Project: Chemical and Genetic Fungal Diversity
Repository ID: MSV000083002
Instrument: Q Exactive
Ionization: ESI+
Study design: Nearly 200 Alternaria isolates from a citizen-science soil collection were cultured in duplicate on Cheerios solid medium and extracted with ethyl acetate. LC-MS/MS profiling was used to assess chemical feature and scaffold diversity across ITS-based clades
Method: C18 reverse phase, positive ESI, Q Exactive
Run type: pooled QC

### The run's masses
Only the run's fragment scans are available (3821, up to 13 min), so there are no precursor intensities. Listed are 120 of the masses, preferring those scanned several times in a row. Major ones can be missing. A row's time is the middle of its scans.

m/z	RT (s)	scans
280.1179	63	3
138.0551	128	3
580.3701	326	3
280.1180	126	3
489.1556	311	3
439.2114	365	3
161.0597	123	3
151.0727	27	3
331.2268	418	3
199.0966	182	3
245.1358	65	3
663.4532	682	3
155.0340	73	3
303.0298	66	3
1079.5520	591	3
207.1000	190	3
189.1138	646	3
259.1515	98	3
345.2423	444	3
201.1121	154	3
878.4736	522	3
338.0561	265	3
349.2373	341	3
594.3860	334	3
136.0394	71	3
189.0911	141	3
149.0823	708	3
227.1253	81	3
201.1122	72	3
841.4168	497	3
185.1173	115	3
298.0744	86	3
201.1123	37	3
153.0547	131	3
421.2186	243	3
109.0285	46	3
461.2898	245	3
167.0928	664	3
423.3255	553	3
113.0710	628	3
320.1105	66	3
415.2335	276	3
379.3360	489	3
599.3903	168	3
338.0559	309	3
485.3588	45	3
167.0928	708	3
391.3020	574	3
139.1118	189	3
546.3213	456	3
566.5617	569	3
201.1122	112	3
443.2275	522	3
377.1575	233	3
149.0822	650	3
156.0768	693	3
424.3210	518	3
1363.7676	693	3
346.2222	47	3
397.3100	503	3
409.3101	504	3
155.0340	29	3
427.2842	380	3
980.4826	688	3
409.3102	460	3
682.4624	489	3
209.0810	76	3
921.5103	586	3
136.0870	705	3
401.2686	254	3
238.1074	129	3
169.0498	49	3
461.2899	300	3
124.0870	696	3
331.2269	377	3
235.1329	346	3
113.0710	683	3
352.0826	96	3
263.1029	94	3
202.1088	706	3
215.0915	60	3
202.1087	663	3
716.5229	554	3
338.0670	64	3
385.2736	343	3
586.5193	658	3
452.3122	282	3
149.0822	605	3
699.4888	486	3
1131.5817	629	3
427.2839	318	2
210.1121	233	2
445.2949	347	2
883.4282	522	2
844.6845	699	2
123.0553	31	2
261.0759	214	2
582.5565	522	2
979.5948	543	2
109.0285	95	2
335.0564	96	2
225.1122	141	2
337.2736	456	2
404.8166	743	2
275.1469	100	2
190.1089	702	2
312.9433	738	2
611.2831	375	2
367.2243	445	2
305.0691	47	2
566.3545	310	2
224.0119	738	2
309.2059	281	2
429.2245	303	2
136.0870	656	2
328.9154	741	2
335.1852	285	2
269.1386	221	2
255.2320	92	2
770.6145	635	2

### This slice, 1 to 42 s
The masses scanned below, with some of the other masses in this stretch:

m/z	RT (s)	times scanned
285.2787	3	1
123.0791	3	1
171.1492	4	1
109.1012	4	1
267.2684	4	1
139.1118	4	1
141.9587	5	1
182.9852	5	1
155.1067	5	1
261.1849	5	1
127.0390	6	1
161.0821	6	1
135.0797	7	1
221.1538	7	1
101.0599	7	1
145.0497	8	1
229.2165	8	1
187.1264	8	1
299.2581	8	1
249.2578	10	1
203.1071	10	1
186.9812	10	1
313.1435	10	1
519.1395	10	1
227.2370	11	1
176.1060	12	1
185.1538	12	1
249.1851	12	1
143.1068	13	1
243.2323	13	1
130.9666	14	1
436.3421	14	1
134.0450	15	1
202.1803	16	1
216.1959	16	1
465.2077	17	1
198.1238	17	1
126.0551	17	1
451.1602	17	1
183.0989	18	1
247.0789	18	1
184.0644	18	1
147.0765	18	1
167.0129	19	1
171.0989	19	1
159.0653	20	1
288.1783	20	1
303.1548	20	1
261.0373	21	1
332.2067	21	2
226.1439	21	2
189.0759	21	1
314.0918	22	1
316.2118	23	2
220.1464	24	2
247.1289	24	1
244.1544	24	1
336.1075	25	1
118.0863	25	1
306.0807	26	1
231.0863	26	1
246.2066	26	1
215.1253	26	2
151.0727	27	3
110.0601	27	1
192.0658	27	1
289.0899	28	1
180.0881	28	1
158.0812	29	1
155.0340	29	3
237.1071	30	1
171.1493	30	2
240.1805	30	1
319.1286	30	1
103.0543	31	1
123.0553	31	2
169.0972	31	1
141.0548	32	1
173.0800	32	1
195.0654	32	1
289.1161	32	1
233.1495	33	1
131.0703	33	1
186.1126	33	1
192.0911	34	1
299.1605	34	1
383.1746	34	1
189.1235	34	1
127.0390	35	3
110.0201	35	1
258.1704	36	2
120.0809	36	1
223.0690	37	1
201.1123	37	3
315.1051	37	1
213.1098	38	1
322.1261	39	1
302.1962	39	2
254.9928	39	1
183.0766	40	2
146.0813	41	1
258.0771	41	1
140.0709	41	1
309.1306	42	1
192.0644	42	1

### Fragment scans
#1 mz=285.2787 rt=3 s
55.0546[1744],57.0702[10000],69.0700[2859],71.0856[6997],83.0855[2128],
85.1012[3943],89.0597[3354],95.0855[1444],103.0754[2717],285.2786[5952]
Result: Tentatively stearic acid, CCCCCCCCCCCCCCCCCC(=O)O or a related isomer (C18H36O2, [M+H]+). Likely class: Fatty Acyls.
Peak formulas, by exact mass:
- 55.0546 C4H7+
- 57.0702 C4H9+
- 69.0700 C5H9+
- 71.0856 C5H11+
- 83.0855 C6H11+
- 85.1012 C6H13+
- 95.0855 C7H11+
- 103.0754 C5H11O2+
- 285.2786 C18H37O2+ precursor

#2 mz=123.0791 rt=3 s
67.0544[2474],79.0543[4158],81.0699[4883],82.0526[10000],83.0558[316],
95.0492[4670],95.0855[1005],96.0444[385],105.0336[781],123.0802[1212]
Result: Ion formula C8H11O+; adduct and structure open.
Peak formulas, by exact mass:
- 67.0544 C5H7+
- 79.0543 C6H7+
- 81.0699 C6H9+
- 95.0492 C6H7O+
- 95.0855 C7H11+
- 123.0802 C8H11O+ precursor

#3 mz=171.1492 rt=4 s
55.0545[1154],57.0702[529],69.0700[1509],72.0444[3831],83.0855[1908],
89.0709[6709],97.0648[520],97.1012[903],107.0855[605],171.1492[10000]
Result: [M+H]+ of C9H18N2O; best candidate, uncertain: 3-Cyclohexyl-1,1-dimethylurea, CN(C)C(=O)NC1CCCCC1.
Chance of each structure for C9H18N2O [M+H]+:
- 3-Cyclohexyl-1,1-dimethylurea, CN(C)C(=O)NC1CCCCC1: 59%
- something else: 41%
Peak formulas, by exact mass:
- 55.0545 C4H7+
- 57.0702 C4H9+
- 69.0700 C5H9+
- 72.0444 C3H6NO+
- 83.0855 C6H11+
- 89.0709 C3H9N2O+
- 97.0648 C6H9O+
- 97.1012 C7H13+
- 107.0855 C8H11+
- 171.1492 C9H19N2O+ precursor

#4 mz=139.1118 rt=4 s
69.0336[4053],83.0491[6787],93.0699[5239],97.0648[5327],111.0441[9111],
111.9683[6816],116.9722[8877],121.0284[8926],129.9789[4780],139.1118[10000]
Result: Ion C9H15O+, likely [M+H]+ of C9H14O; structure open.

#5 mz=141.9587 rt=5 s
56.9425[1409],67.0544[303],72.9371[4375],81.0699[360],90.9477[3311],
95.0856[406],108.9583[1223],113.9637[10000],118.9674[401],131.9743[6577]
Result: Likely inorganic or metal-containing ion.

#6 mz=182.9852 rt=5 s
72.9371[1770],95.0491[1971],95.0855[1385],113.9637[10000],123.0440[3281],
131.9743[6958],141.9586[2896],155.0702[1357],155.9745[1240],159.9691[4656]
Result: Reads as iron adduct ion (FeC5H7N2O2+).

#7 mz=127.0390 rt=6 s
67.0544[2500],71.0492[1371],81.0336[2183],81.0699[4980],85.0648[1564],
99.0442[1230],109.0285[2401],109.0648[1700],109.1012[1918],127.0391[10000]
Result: Ion formula C6H7O3+; adduct and structure open.

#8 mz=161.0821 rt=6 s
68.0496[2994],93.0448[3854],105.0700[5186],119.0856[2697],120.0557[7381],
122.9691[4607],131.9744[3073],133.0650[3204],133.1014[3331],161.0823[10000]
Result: Best ion formula, uncertain: C8H9N4+.

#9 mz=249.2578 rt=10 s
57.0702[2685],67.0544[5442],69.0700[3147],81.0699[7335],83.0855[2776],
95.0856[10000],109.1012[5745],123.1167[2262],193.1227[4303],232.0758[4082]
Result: Ion formula C18H33+; adduct and structure open.
Peak formulas, by exact mass:
- 57.0702 C4H9+
- 67.0544 C5H7+
- 69.0700 C5H9+
- 81.0699 C6H9+
- 83.0855 C6H11+
- 95.0856 C7H11+
- 109.1012 C8H13+
- 123.1167 C9H15+

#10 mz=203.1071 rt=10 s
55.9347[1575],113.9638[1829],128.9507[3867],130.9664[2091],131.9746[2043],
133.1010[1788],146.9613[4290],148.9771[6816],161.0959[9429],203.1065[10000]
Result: Best ion formula, uncertain: C13H15O2+.

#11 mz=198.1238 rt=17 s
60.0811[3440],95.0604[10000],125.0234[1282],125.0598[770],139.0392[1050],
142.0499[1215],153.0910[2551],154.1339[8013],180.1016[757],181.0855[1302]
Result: Ion formula C9H16N3O2+; adduct and structure open.
Chance of each structure for C9H15N3O2 [M+H]+:
- Hercynine, C[N+](C)(C)C(Cc1cnc[nH]1)C(=O)[O-]: 25%
- something else: 75%
Peak formulas, by exact mass:
- 60.0811 C3H10N+
- 95.0604 C5H7N2+
- 125.0598 C7H9O2+
- 154.1339 C8H16N3+

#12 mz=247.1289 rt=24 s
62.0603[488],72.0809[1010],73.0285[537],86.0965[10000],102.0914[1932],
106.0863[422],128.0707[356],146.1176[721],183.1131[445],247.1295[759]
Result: Ion C10H19N2O5+, likely [M+H]+ of C10H18N2O5; structure open. Likely class: Carboxylic acids and derivatives.
Chance of each structure for C10H18N2O5 [M+H]+:
- Ile-Asp, CCC(C)C(N)C(=O)NC(CC(=O)O)C(=O)O: 14%
- Leu-Asp, CC(C)CC(N)C(=O)NC(CC(=O)O)C(=O)O: 12%
- Asp-Ile, CCC(C)C(NC(=O)C(N)CC(=O)O)C(=O)O: 3%
- something else: 71%
Peak formulas, by exact mass:
- 62.0603 C2H8NO+
- 72.0809 C4H10N+
- 73.0285 C3H5O2+
- 86.0965 C5H12N+
- 102.0914 C5H12NO+
- 106.0863 C4H12NO2+
- 146.1176 C7H16NO2+
- 183.1131 C9H15N2O2+
- 247.1295 C10H19N2O5+ precursor

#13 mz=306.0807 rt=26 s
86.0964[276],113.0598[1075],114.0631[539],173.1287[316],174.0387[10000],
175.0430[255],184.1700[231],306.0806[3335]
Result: [M+Na]+ of C10H13N5O5; probably Guanosine, Nc1nc2c(ncn2C2OC(CO)C(O)C2O)c(=O)[nH]1 or a near isomer. Likely class: Purine nucleosides.
Chance of each structure for C10H13N5O5 [M+Na]+:
- Guanosine, Nc1nc2c(ncn2C2OC(CO)C(O)C2O)c(=O)[nH]1: 38%
- something else: 62%
Peak formulas, by exact mass:
- 113.0598 C6H9O2+
- 174.0387 C5H5N5NaO+
- 306.0806 C10H13N5NaO5+ precursor

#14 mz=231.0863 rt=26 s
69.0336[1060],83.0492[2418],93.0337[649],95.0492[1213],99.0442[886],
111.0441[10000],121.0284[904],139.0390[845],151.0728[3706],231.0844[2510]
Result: Ion C10H15O6+, likely [M+H]+ of C10H14O6; structure open.
Chance of each structure for C10H14O6 [M+H]+:
- CC(=O)OC1COC2C(OC(C)=O)COC12: 26%
- CC(=O)OCC1OC(O)C=CC1OC(C)=O: 7%
- CC(=O)OC1CC2OCC(O2)C1OC(C)=O: 7%
- CC(=O)OC1CC(OC(C)=O)C2OCC1O2: 6%
- CC(=O)OC1COC2COC1C2OC(C)=O: 3%
- something else: 51%
Peak formulas, by exact mass:
- 69.0336 C4H5O+
- 83.0492 C5H7O+
- 93.0337 C6H5O+
- 95.0492 C6H7O+
- 99.0442 C5H7O2+
- 111.0441 C6H7O2+
- 121.0284 C7H5O2+
- 139.0390 C7H7O3+
- 231.0844 C10H15O6+ precursor

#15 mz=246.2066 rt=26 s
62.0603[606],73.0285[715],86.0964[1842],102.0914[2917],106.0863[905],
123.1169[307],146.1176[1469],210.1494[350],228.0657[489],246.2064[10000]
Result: Best ion formula, uncertain: C13H28NO3+.
Chance of each structure for C13H27NO3 [M+H]+:
- CC1(C)CC(O)CC(C)(C)N1CCOCCO (in silico): 7%
- CC(C)(O)CON1C(C)(C)CC(O)CC1(C)C: 4%
- something else: 89%
Peak formulas, by exact mass:
- 62.0603 C2H8NO+
- 73.0285 C3H5O2+
- 86.0964 C5H12N+
- 102.0914 C5H12NO+
- 106.0863 C4H12NO2+
- 123.1169 C9H15+
- 146.1176 C7H16NO2+
- 246.2064 C13H28NO3+ precursor

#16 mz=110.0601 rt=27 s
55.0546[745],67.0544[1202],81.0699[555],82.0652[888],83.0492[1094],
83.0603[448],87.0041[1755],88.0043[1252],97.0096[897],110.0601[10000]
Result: Ion formula C6H8NO+; adduct and structure open. This scan alone may not settle the call.

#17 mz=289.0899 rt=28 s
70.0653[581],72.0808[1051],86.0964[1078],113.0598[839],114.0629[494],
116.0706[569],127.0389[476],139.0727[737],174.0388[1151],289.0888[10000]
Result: Best ion formula, uncertain: C15H14NO5+. What was isolated is the M+1 isotope of that ion.

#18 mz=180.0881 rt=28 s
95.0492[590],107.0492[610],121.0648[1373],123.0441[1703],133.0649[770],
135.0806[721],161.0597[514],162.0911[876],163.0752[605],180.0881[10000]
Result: Best ion formula, uncertain: C7H10N5O+. The call may need more than this one scan.

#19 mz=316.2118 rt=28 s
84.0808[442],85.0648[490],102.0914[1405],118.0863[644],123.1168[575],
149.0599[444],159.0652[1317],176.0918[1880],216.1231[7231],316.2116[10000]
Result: [M+H]+ of C16H29NO5; best candidate, uncertain: COC(=O)CCC(=O)OCCN1C(C)(C)CC(O)CC1(C)C.
Chance of each structure for C16H29NO5 [M+H]+:
- COC(=O)CCC(=O)OCCN1C(C)(C)CC(O)CC1(C)C: 63%
- C=C(CC(=O)OC)OOCCN1C(C)(C)CC(O)CC1(C)C: 6%
- COC(=O)CCC(=O)OCCN1C(C)(C)CCC(O)C1(C)C: 3%
- something else: 28%
Peak formulas, by exact mass:
- 84.0808 C5H10N+
- 85.0648 C5H9O+
- 102.0914 C5H12NO+
- 118.0863 C5H12NO2+
- 123.1168 C9H15+
- 149.0599 C9H9O2+
- 159.0652 C7H11O4+
- 176.0918 C7H14NO4+
- 216.1231 C10H18NO4+
- 316.2116 C16H30NO5+ precursor

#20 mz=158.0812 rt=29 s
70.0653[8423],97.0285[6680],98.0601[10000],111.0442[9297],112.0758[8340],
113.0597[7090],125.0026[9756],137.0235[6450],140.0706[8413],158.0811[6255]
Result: Ion C7H12NO3+, likely [M+H]+ of C7H11NO3; structure open.
Peak formulas, by exact mass:
- 70.0653 C4H8N+
- 97.0285 C5H5O2+
- 98.0601 C5H8NO+
- 111.0442 C6H7O2+
- 112.0758 C6H10NO+
- 113.0597 C6H9O2+
- 140.0706 C7H10NO2+
- 158.0811 C7H12NO3+ precursor

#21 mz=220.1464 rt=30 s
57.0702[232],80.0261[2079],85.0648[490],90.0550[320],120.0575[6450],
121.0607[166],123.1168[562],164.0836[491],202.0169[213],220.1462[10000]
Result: Ion C11H23ClNO+, likely [M+H]+ of C11H22ClNO; structure open. Likely class: Piperidines.
Chance of each structure for C11H22ClNO [M+H]+:
- CC1(C)CC(O)CC(C)(C)N1CCCl (in silico): 18%
- something else: 82%
Peak formulas, by exact mass:
- 80.0261 C2H7ClN+
- 85.0648 C5H9O+
- 120.0575 C5H11ClN+
- 123.1168 C9H15+
- 164.0836 C7H15ClNO+
- 220.1462 C11H23ClNO+ precursor

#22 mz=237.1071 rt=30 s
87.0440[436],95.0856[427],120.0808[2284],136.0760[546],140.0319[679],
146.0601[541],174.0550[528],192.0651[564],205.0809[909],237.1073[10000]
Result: Mass differences fit CH4O to 205.0809. Fragments with one fitting formula: 136.0760 C8H10NO+, 120.0808 C8H10N+, 95.0856 C7H11+, 87.0440 C4H7O2+. Possible markers: 136.0760 (tyrosine immonium), 120.0808 (phenylalanine immonium).

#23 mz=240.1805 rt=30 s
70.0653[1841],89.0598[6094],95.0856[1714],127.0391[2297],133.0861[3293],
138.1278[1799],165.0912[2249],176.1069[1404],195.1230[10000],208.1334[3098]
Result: Ion C10H26NO5+, likely [M+NH4]+ of C10H22O5; structure open. This scan alone may not settle the call.
Chance of each structure for C10H22O5 [M+NH4]+:
- 3,6,9,12-Tetraoxatetradecan-1-ol, CCOCCOCCOCCOCCO: 14%
- something else: 86%
Peak formulas, by exact mass:
- 89.0598 C4H9O2+
- 95.0856 C7H11+
- 195.1230 C8H19O5+

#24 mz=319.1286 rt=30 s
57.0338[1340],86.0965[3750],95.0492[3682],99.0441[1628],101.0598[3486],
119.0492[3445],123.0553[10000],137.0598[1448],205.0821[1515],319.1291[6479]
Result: Best ion formula, uncertain: C16H19N2O5+. This ion alone may not settle the call.
Peak formulas, by exact mass:
- 57.0338 C3H5O+
- 86.0965 C5H12N+
- 95.0492 C6H7O+
- 99.0441 C5H7O2+
- 101.0598 C5H9O2+
- 119.0492 C8H7O+
- 123.0553 C6H7N2O+
- 137.0598 C8H9O2+
- 205.0821 C7H13N2O5+
- 319.1291 C16H19N2O5+ precursor

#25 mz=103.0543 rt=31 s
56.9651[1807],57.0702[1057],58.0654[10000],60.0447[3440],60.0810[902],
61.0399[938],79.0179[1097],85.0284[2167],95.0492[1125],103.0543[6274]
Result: Best ion formula, uncertain: C8H7+. The call may need more than this one scan. Some main peaks are unassigned, so the spectrum may be mixed.

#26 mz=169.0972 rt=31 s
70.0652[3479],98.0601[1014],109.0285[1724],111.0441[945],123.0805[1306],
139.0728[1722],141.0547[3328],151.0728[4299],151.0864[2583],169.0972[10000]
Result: Best ion formula, uncertain: C8H13N2O2+.
Peak formulas, by exact mass:
- 70.0652 C4H8N+
- 98.0601 C5H8NO+
- 109.0285 C6H5O2+
- 111.0441 C6H7O2+
- 151.0864 C8H11N2O+
- 169.0972 C8H13N2O2+ precursor

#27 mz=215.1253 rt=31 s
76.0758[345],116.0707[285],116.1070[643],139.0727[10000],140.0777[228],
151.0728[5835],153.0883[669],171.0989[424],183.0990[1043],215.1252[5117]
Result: [M+H]+ of C7H14N6O2; best candidate, uncertain: 2-N,4-N-bis(methoxymethyl)-1,3,5-triazine-2,4,6-triamine, COCNc1nc(N)nc(NCOC)n1. Likely class: Triazines.
Chance of each structure for C7H14N6O2 [M+H]+:
- 2-N,4-N-bis(methoxymethyl)-1,3,5-triazine-2,4,6-triamine, COCNc1nc(N)nc(NCOC)n1: 67%
- 2-N,2-N-bis(methoxymethyl)-1,3,5-triazine-2,4,6-triamine, COCN(COC)c1nc(N)nc(N)n1: 10%
- something else: 23%
Peak formulas, by exact mass:
- 183.0990 C6H11N6O+
- 215.1252 C7H15N6O2+ precursor

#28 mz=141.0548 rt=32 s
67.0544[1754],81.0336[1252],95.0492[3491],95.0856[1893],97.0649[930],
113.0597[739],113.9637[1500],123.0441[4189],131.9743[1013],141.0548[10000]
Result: Ion C7H9O3+, likely [M+H]+ of C7H8O3; structure open.
Chance of each structure for C7H8O3 [M+H]+:
- 3-(furan-2-yl)propanoic acid, O=C(O)CCc1ccco1: 11%
- something else: 89%
Peak formulas, by exact mass:
- 67.0544 C5H7+
- 81.0336 C5H5O+
- 95.0492 C6H7O+
- 97.0649 C6H9O+
- 113.0597 C6H9O2+
- 123.0441 C7H7O2+
- 141.0548 C7H9O3+ precursor

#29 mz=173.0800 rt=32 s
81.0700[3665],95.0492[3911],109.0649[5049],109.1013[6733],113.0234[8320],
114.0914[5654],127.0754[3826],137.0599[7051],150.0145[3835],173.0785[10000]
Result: Mass differences fit 2 H2O to 137.0599, CH2O2 to 127.0754, CH2O2 + H2O to 109.0649. Fragments with one fitting formula: 127.0754 C7H11O2+, 113.0234 C5H5O3+, 109.0649 C7H9O+, 95.0492 C6H7O+, 81.0700 C6H9+.

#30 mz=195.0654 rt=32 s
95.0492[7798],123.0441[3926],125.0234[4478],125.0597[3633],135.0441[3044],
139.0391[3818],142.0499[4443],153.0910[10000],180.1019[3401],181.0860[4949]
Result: Ion C10H11O4+, likely [M+H]+ of C10H10O4; structure open.
Peak formulas, by exact mass:
- 95.0492 C6H7O+
- 123.0441 C7H7O2+
- 125.0234 C6H5O3+
- 125.0597 C7H9O2+
- 135.0441 C8H7O2+
- 139.0391 C7H7O3+

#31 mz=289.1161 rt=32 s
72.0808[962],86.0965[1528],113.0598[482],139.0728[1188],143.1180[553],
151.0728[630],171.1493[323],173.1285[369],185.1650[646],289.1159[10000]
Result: Ion C13H18N2NaO4+, likely [M+Na]+ of C13H18N2O4; structure open. This ion alone may not settle the call.
Peak formulas, by exact mass:
- 72.0808 C4H10N+
- 86.0965 C5H12N+
- 113.0598 C6H9O2+
- 139.0728 C6H12NaO2+
- 143.1180 C7H15N2O+
- 151.0728 C7H12NaO2+
- 289.1159 C13H18N2NaO4+ precursor

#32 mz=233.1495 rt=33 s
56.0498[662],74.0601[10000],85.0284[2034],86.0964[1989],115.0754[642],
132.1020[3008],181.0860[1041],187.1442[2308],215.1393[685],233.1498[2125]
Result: Ion C10H21N2O4+, likely [M+H]+ of C10H20N2O4; structure open. Likely class: Carboxylic acids and derivatives.
Peak formulas, by exact mass:
- 56.0498 C3H6N+
- 74.0601 C3H8NO+
- 85.0284 C4H5O2+
- 86.0964 C5H12N+
- 115.0754 C6H11O2+
- 132.1020 C6H14NO2+
- 187.1442 C9H19N2O2+
- 215.1393 C10H19N2O3+
- 233.1498 C10H21N2O4+ precursor

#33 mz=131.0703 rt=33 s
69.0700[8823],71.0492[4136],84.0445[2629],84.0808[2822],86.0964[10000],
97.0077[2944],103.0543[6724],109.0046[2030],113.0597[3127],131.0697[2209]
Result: Mass differences fit H2O to 113.0597, C2H4O2 to 71.0492. Fragments with one fitting formula: 113.0597 C6H9O2+, 84.0445 C4H6NO+, 71.0492 C4H7O+, 69.0700 C5H9+. Possible markers: 84.0445 (glutamate or glutamine fragment).

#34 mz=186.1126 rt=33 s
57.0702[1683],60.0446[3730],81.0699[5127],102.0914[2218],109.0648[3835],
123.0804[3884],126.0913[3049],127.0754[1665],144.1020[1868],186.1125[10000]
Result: Ion formula C9H16NO3+; adduct and structure open.
Peak formulas, by exact mass:
- 57.0702 C4H9+
- 60.0446 C2H6NO+
- 81.0699 C6H9+
- 102.0914 C5H12NO+
- 109.0648 C7H9O+
- 123.0804 C8H11O+
- 126.0913 C7H12NO+
- 127.0754 C7H11O2+
- 144.1020 C7H14NO2+
- 186.1125 C9H16NO3+ precursor

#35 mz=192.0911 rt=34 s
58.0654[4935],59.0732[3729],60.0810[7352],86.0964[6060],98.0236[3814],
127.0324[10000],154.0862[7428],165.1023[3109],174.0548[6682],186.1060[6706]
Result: Fragments with one fitting formula: 86.0964 C5H12N+, 60.0810 C3H10N+, 58.0654 C3H8N+. Possible markers: 86.0964 (leucine or isoleucine immonium).

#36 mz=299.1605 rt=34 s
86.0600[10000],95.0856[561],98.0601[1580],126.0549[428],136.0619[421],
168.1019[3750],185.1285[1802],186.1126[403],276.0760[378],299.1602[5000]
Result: Best ion formula, uncertain: C14H23N2O5+.
Peak formulas, by exact mass:
- 86.0600 C4H8NO+
- 95.0856 C7H11+
- 98.0601 C5H8NO+
- 126.0549 C6H8NO2+
- 168.1019 C9H14NO2+
- 185.1285 C9H17N2O2+
- 186.1126 C9H16NO3+
- 299.1602 C14H23N2O5+ precursor

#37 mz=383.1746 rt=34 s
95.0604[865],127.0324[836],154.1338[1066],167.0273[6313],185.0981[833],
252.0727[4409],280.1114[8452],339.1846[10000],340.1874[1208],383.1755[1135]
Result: Mass differences fit CO2 to 339.1846. Fragments with one fitting formula: 154.1338 C8H16N3+, 95.0604 C5H7N2+. Ranked ion formulas (unconfirmed): C17H27N4O4S+, score 0.13.

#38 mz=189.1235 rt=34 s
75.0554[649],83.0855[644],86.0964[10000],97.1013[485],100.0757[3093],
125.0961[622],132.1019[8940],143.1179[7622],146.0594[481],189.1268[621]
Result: Level 3: C8H16N2O3 | [M+H]+ | Gly-Leu or isomer | C(C)(C)CC(NC(=O)CN)C(=O)O The isomer Gly-Ile (CCC(C)C(N=C(O)CN)C(=O)O) fits about as well. (Organic acids and derivatives / Carboxylic acids and derivatives).
Peak formulas, by exact mass:
- 75.0554 C2H7N2O+
- 86.0964 C5H12N+
- 132.1019 C6H14NO2+
- 143.1179 C7H15N2O+

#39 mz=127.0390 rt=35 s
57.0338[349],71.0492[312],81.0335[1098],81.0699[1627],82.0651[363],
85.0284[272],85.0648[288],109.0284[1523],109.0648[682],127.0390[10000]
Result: Mass differences fit H2O to 109.0284, C2H2O to 85.0284, CH2O2 to 81.0335. Fragments with one fitting formula: 109.0284 C6H5O2+, 85.0284 C4H5O2+, 81.0335 C5H5O+, 71.0492 C4H7O+, 57.0338 C3H5O+.

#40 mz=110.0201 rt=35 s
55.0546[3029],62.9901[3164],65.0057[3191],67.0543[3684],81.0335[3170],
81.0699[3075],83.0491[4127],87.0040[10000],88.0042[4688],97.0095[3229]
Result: No annotation.

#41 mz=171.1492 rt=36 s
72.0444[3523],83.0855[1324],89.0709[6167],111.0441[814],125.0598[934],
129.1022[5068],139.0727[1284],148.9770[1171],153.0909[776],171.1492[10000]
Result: Ion C9H19N2O+, likely [M+H]+ of C9H18N2O; structure open.
Peak formulas, by exact mass:
- 72.0444 C3H6NO+
- 83.0855 C6H11+
- 89.0709 C3H9N2O+
- 129.1022 C6H13N2O+
- 171.1492 C9H19N2O+ precursor

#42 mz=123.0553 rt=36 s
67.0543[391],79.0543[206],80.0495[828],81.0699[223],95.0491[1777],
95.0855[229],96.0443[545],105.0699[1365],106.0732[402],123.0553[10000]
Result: Ion formula C6H7N2O+; adduct and structure open.

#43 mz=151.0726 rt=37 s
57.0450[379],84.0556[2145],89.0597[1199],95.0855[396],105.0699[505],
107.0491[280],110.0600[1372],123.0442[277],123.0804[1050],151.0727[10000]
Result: Fragments with one fitting formula: 110.0600 C6H8NO+, 107.0491 C7H7O+, 95.0855 C7H11+, 89.0597 C4H9O2+, 84.0556 C3H6N3+, 57.0450 C2H5N2+. Possible markers: 89.0597 (polyethylene glycol unit).

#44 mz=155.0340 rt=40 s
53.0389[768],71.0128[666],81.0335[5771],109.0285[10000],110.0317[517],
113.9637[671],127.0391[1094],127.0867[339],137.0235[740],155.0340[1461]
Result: Ion formula C7H7O4+; adduct and structure open.
Peak formulas, by exact mass:
- 53.0389 C4H5+
- 71.0128 C3H3O2+
- 81.0335 C5H5O+
- 109.0285 C6H5O2+
- 127.0391 C6H7O3+
- 137.0235 C7H5O3+
- 155.0340 C7H7O4+ precursor

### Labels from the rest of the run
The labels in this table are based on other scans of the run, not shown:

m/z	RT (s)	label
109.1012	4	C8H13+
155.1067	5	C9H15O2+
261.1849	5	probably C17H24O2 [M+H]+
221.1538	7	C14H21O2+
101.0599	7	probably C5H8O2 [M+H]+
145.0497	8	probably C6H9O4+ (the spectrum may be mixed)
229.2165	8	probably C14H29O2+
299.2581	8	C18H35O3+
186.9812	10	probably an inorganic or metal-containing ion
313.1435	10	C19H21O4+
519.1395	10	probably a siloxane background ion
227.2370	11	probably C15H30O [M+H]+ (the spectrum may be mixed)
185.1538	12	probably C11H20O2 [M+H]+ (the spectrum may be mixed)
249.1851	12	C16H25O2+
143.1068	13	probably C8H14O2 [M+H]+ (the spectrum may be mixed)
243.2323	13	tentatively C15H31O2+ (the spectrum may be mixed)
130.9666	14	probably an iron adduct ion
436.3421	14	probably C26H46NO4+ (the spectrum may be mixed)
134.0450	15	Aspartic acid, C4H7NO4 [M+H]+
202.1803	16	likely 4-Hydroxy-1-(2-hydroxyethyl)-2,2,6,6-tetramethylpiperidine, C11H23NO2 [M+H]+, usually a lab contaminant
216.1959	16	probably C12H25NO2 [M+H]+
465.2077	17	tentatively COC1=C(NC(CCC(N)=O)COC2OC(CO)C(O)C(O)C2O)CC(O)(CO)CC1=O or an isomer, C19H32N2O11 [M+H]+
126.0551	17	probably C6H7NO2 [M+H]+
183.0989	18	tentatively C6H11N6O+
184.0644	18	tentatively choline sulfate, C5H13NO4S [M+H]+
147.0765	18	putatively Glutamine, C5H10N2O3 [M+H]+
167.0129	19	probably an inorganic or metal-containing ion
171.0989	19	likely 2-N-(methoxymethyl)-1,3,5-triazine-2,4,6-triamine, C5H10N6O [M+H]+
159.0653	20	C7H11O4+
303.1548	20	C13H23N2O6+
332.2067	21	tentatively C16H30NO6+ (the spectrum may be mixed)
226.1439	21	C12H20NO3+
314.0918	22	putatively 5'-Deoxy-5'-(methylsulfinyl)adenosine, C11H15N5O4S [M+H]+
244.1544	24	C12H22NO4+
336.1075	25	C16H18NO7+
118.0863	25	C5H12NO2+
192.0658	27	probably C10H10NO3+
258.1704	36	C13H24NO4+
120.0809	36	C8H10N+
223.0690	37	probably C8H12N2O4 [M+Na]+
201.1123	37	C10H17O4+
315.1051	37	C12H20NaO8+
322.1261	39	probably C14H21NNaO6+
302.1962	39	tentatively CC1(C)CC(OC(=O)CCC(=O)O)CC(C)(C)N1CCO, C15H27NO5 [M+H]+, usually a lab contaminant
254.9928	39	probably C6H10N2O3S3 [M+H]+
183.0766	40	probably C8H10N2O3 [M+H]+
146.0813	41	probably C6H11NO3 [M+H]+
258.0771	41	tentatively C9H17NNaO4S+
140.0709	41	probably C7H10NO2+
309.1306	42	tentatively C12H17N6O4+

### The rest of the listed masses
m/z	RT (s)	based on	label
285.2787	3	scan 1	tentatively stearic acid or an isomer, C18H36O2 [M+H]+
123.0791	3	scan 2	C8H11O+
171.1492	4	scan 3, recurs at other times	tentatively 3-Cyclohexyl-1,1-dimethylurea, C9H18N2O [M+H]+ (perhaps background, or a peak's tail)
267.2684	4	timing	probably [M+H-H2O]+ of the molecule that gives 285.2787 (tentatively stearic acid or an isomer)
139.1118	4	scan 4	probably C9H14O [M+H]+
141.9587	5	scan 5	probably an inorganic or metal-containing ion
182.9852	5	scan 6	probably an iron adduct ion
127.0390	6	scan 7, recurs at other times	probably C6H7O3+ (perhaps background, or a peak's tail)
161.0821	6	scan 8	tentatively C8H9N4+
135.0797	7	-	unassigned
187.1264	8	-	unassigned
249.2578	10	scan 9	C18H33+
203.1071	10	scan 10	tentatively C13H15O2+
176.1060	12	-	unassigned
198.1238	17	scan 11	C9H16N3O2+
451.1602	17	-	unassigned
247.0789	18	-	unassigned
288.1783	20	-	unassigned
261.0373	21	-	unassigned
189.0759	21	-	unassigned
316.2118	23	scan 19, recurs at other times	tentatively COC(=O)CCC(=O)OCCN1C(C)(C)CC(O)CC1(C)C, C16H29NO5 [M+H]+, usually a lab contaminant (perhaps background, or a peak's tail)
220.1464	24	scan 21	probably C11H22ClNO [M+H]+
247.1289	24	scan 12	probably C10H18N2O5 [M+H]+
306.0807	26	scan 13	likely Guanosine or an isomer, C10H13N5O5 [M+Na]+
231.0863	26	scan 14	probably C10H14O6 [M+H]+
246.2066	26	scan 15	tentatively C13H28NO3+
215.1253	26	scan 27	tentatively 2-N,4-N-bis(methoxymethyl)-1,3,5-triazine-2,4,6-triamine, C7H14N6O2 [M+H]+, usually a lab contaminant
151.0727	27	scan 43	unassigned
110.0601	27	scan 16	probably C6H8NO+
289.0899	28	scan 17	perhaps an isotope peak of C15H14NO5+
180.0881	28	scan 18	tentatively C7H10N5O+
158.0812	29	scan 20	probably C7H11NO3 [M+H]+
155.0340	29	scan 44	C7H7O4+
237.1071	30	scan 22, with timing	probably [M+Na]+ of the molecule that gives 215.1253 (C7H14N6O2), usually a lab contaminant
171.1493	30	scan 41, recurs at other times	probably C9H18N2O [M+H]+ (perhaps background, or a peak's tail)
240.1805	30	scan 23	probably C10H22O5 [M+NH4]+
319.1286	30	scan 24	tentatively C16H19N2O5+
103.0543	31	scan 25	tentatively C8H7+ (the spectrum may be mixed)
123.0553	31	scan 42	probably C6H7N2O+
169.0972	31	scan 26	tentatively C8H13N2O2+
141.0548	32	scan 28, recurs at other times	probably C7H8O3 [M+H]+ (perhaps background, or a peak's tail)
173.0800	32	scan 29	unassigned
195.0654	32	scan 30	probably C10H10O4 [M+H]+
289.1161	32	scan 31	probably C13H18N2O4 [M+Na]+
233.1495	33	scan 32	probably C10H20N2O4 [M+H]+
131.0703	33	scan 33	unassigned
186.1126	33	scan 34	C9H16NO3+
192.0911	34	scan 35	unassigned
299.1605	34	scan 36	tentatively C14H23N2O5+
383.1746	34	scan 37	unassigned
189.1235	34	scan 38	tentatively Gly-Leu or an isomer, C8H16N2O3 [M+H]+
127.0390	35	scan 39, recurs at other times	unassigned (perhaps background, or a peak's tail)
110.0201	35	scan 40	unassigned
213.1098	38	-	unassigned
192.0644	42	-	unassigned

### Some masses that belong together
- At 3 s, 2 masses probably come from one molecule, tentatively stearic acid or an isomer (C18H36O2): 285.2787 [M+H]+ and 267.2684 [M+H-H2O]+.
- At 26 s, 2 masses probably come from one molecule, tentatively 2-N,4-N-bis(methoxymethyl)-1,3,5-triazine-2,4,6-triamine (C7H14N6O2), usually a lab contaminant: 215.1253 [M+H]+ and 237.1071 [M+Na]+.